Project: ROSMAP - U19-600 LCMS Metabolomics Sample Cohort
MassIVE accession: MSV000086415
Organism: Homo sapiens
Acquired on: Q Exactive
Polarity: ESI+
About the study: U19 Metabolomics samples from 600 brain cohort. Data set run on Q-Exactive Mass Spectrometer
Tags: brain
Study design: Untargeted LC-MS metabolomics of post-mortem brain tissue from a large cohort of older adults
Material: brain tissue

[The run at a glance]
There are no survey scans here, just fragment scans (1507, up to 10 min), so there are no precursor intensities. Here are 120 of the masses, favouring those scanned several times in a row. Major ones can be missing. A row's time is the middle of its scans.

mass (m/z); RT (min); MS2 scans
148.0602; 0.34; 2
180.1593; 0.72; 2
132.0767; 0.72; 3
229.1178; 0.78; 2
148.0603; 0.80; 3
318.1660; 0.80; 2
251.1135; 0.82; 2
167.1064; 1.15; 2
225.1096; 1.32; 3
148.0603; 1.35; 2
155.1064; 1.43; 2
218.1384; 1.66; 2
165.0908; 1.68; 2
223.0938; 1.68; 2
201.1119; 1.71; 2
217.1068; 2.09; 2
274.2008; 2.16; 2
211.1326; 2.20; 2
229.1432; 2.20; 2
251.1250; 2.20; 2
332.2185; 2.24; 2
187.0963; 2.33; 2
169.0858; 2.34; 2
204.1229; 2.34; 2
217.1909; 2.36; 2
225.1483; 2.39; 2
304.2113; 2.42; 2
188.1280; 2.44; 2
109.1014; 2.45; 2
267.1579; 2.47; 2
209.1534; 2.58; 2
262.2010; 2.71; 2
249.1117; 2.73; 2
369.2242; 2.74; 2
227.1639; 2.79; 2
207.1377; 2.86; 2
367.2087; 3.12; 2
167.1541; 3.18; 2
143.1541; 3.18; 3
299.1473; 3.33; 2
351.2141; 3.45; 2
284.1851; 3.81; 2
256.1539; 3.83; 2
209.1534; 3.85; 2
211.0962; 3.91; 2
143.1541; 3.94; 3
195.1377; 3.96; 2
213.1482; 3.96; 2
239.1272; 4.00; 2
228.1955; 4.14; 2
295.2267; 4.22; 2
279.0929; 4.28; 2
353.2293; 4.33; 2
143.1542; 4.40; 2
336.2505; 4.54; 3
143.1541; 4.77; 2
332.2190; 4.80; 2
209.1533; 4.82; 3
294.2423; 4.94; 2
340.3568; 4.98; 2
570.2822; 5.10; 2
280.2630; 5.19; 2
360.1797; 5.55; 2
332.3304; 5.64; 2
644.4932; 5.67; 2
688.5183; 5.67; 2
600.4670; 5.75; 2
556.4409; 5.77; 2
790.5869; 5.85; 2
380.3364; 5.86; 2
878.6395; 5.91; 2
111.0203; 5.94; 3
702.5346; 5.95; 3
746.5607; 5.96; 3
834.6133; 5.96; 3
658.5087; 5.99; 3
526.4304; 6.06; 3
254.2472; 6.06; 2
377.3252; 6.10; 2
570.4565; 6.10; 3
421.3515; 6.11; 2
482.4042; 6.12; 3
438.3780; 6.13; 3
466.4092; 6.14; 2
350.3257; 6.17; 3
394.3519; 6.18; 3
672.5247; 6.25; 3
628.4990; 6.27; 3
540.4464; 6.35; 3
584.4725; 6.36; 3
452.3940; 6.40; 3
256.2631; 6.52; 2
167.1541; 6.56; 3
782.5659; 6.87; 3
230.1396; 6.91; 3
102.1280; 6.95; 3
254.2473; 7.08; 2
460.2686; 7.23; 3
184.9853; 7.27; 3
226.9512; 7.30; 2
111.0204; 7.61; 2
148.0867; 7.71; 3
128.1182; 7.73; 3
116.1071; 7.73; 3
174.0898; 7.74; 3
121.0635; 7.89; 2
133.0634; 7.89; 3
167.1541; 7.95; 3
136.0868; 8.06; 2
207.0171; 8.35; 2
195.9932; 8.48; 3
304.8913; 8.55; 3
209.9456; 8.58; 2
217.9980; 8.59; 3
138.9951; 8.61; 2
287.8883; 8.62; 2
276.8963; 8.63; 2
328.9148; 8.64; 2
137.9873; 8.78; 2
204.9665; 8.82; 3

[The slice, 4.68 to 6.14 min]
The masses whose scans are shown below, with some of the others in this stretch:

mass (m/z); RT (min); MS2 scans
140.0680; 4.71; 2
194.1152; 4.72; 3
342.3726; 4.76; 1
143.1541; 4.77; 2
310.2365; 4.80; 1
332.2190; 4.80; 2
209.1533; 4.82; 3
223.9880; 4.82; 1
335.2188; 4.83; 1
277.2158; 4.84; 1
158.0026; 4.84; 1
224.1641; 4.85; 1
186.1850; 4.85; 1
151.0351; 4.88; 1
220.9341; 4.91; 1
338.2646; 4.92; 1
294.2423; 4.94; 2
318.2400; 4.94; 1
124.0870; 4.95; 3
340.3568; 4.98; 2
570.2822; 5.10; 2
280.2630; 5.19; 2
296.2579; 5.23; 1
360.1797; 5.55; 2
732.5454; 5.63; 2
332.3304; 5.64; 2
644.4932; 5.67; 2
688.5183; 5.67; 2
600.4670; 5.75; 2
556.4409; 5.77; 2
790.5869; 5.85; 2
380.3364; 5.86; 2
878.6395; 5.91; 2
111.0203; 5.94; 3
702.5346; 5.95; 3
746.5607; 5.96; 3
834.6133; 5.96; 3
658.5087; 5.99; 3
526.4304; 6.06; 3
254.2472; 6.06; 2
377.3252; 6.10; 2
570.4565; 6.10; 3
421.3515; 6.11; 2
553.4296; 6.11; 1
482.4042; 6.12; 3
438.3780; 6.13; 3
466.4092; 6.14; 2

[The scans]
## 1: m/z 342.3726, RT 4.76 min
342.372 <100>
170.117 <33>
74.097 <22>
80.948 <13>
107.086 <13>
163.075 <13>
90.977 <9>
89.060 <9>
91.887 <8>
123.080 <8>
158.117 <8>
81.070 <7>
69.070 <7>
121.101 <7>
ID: By mass alone: 123.080 C8H11O+, 121.101 C9H13+, 107.086 C8H11+, 89.060 C4H9O2+, 81.070 C6H9+, 74.097 C4H12N+, 69.070 C5H9+. Formula: undetermined. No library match.

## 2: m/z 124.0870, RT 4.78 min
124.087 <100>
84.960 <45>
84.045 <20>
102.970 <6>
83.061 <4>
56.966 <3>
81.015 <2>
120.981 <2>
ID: Ion formula probably C6H10N3+. This scan alone may not settle the call.

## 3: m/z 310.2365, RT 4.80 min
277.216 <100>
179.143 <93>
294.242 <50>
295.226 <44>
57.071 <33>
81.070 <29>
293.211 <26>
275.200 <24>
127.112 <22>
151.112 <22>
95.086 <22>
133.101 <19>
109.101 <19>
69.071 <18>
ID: Ion formula probably C18H32NO3+.
Annotated peaks:
57.071 = C4H9+
69.071 = C5H9+
81.070 = C6H9+
95.086 = C7H11+
109.101 = C8H13+
127.112 = C8H15O+ loss of C10H17NO2
133.101 = C10H13+ loss of C8H19NO3
151.112 = C10H15O+ loss of C8H17NO2
179.143 = C12H19O+ loss of C6H13NO2
275.200 = C18H27O2+ loss of H2O + NH3
293.211 = C18H29O3+ loss of NH3

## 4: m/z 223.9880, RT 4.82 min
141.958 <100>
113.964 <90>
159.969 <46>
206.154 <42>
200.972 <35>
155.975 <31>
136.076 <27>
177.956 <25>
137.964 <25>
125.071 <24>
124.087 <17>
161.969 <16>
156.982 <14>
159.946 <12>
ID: Likely inorganic or metal-containing ion.

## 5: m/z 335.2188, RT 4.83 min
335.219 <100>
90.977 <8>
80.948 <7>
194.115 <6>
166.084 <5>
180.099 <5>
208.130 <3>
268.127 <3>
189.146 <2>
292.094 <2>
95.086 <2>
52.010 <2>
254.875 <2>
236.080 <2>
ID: The ion is C18H32NaO4+. Another ion of the same compound would help confirm this.

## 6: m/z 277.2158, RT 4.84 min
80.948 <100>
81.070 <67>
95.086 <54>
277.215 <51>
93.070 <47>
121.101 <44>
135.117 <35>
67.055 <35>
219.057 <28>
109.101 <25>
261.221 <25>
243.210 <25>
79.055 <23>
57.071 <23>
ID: The ion is C18H29O2+.
Annotated peaks:
57.071 = C4H9+
67.055 = C5H7+
79.055 = C6H7+ loss of C12H22O2
81.070 = C6H9+ loss of C12H20O2
93.070 = C7H9+ loss of C11H20O2
95.086 = C7H11+ loss of C11H18O2
109.101 = C8H13+ loss of C10H16O2
121.101 = C9H13+ loss of C9H16O2
135.117 = C10H15+ loss of C8H14O2
277.215 = precursor

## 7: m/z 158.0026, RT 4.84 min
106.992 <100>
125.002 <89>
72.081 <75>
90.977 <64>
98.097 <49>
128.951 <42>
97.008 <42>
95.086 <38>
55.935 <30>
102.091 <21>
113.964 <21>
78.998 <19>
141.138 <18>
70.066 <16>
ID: Formula: undetermined. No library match.

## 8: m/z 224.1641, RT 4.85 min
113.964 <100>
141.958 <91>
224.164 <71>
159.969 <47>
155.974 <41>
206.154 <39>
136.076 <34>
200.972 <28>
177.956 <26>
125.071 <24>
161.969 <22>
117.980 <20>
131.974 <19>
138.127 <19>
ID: The ion is C13H22NO2+. This scan alone may not settle the call. Some main peaks are unassigned, so the spectrum may be mixed.

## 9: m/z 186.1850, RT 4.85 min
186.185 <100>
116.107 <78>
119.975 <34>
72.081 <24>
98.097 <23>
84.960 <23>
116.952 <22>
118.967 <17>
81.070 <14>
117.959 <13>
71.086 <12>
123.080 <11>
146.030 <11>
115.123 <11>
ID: The ion is C11H24NO+.

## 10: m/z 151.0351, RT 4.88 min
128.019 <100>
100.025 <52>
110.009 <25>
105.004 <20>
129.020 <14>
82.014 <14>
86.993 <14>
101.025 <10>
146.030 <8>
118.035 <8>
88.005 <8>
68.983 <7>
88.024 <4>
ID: Probably not a sample metabolite as such: magnesium adduct ion, MgC5H7N2O2+.

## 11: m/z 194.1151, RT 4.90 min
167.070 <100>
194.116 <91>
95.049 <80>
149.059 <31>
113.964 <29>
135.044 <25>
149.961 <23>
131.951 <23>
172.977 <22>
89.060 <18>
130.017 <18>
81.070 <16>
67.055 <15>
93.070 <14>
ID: The ion is C9H17NNaO2+. Another ion of the same compound would help confirm this. Some main peaks are unassigned, so the spectrum may be mixed.

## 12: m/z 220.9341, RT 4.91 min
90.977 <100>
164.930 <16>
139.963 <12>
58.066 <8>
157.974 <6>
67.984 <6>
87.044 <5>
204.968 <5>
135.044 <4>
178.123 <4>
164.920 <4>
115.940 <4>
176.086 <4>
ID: Likely inorganic or metal-containing ion.

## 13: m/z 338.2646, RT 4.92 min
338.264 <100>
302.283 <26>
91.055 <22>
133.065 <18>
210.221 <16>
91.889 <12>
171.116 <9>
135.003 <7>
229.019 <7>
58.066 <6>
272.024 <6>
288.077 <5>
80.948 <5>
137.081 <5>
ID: By mass alone: 137.081 C5H13O4+, 133.065 C9H9O+, 91.055 C7H7+. Formula: undetermined. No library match.

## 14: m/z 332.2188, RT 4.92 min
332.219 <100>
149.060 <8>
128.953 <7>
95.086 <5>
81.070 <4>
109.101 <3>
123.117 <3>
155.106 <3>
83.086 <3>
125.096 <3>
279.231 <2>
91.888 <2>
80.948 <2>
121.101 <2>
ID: Ion formula probably C18H31NNaO3+. This scan alone may not settle the call.
Annotated peaks:
81.070 = C6H9+
83.086 = C6H11+
95.086 = C7H11+
109.101 = C8H13+
121.101 = C9H13+
123.117 = C9H15+
125.096 = C8H13O+
149.060 = C9H9O2+
155.106 = C9H15O2+ loss of C9H16NNaO
332.219 = precursor

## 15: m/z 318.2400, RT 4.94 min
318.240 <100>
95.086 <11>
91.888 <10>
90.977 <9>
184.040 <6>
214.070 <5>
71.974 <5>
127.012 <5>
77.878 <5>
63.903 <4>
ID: The ion is C18H33NNaO2+. Another ion of the same compound would help confirm this.

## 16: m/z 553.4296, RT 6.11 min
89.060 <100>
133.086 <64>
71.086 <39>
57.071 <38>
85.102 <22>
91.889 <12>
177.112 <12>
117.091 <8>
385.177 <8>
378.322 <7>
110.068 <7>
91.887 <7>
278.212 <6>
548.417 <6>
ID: Ion C29H61O9+, likely [M+H]+ of C29H60O9; structure open.
Chance of each structure for C29H60O9 [M+H]+:
CCCCCCCCCCCCCOCCOCCOCCOCCOCCOCCOCCOCCO: 27%
CCCCCCC(C)CCCCCOCCOCCOCCOCCOCCOCCOCCOCCO (in silico): 3%
none of these: 70%
Annotated peaks:
57.071 = C4H9+
71.086 = C5H11+
85.102 = C6H13+
89.060 = C4H9O2+
117.091 = C6H13O2+
133.086 = C6H13O3+
177.112 = C8H17O4+

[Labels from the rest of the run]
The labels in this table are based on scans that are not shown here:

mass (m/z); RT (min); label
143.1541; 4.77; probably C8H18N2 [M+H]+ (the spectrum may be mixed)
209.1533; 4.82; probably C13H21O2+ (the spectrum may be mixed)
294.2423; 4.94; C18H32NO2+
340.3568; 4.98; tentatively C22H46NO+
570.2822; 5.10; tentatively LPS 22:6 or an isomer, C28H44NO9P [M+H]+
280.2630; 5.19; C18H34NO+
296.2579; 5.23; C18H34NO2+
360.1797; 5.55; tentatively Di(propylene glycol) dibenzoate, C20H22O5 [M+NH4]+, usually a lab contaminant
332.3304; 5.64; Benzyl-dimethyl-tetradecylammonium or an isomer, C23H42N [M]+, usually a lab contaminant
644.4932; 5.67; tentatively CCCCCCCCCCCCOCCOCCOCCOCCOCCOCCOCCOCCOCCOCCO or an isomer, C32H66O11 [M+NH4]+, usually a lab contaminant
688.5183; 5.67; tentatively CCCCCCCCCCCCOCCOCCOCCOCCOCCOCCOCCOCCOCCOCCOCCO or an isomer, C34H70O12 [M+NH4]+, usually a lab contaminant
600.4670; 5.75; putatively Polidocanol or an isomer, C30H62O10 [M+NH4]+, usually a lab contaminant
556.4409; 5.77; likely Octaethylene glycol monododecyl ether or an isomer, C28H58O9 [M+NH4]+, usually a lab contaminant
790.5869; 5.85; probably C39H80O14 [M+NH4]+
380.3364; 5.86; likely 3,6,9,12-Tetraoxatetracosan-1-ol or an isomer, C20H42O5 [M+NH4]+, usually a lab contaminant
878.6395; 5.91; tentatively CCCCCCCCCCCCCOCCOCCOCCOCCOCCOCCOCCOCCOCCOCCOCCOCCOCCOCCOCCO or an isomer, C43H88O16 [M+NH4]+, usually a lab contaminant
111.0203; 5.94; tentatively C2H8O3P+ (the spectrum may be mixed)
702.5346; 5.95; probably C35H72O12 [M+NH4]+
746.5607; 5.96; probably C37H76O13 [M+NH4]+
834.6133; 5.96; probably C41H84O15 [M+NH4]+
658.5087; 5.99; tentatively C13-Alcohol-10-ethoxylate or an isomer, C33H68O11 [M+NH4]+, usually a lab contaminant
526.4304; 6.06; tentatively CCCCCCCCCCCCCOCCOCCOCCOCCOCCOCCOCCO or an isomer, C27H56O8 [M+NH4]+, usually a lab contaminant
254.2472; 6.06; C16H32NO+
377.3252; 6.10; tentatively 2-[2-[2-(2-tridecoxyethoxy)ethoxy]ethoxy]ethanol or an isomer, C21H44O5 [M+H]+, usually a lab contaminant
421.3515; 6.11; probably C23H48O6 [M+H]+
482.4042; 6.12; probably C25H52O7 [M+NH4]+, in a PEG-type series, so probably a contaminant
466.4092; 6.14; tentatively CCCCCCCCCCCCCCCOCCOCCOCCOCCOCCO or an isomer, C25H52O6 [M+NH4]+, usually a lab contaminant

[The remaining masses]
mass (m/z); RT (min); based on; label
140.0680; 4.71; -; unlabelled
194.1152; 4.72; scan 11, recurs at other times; probably C9H17NNaO2+ (the spectrum may be mixed) (perhaps background, or a peak's tail)
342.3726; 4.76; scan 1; unlabelled
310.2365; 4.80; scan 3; tentatively C18H32NO3+
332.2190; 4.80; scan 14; tentatively C18H31NNaO3+
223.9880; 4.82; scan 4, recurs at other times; probably an inorganic or metal-containing ion (perhaps background, or a peak's tail)
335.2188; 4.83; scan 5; probably C18H32NaO4+
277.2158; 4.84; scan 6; C18H29O2+
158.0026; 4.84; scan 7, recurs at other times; unlabelled (perhaps background, or a peak's tail)
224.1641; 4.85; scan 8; probably C13H22NO2+ (the spectrum may be mixed)
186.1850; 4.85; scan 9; probably C11H24NO+
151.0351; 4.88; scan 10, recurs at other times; probably a magnesium adduct ion (perhaps background, or a peak's tail)
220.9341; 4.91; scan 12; probably an inorganic or metal-containing ion
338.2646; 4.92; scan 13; unlabelled
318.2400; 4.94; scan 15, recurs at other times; probably C18H33NNaO2+ (perhaps background, or a peak's tail)
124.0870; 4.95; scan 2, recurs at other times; tentatively C6H10N3+ (perhaps background, or a peak's tail)
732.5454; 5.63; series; likely an ethoxylated polymer, in a series with steps of C2H4O
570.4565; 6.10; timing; probably [M+NH4]+ of the molecule that gives 553.4296 (C29H60O9)
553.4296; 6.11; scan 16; probably C29H60O9 [M+H]+
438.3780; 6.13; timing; probably [M+NH4]+ of the molecule that gives 421.3515 (C23H48O6)

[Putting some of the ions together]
- At 6.11 min, 2 masses probably come from one molecule, C23H48O6: 421.3515 [M+H]+ and 438.3780 [M+NH4]+.
- At 6.11 min, 2 masses probably come from one molecule, C29H60O9: 553.4296 [M+H]+ and 570.4565 [M+NH4]+.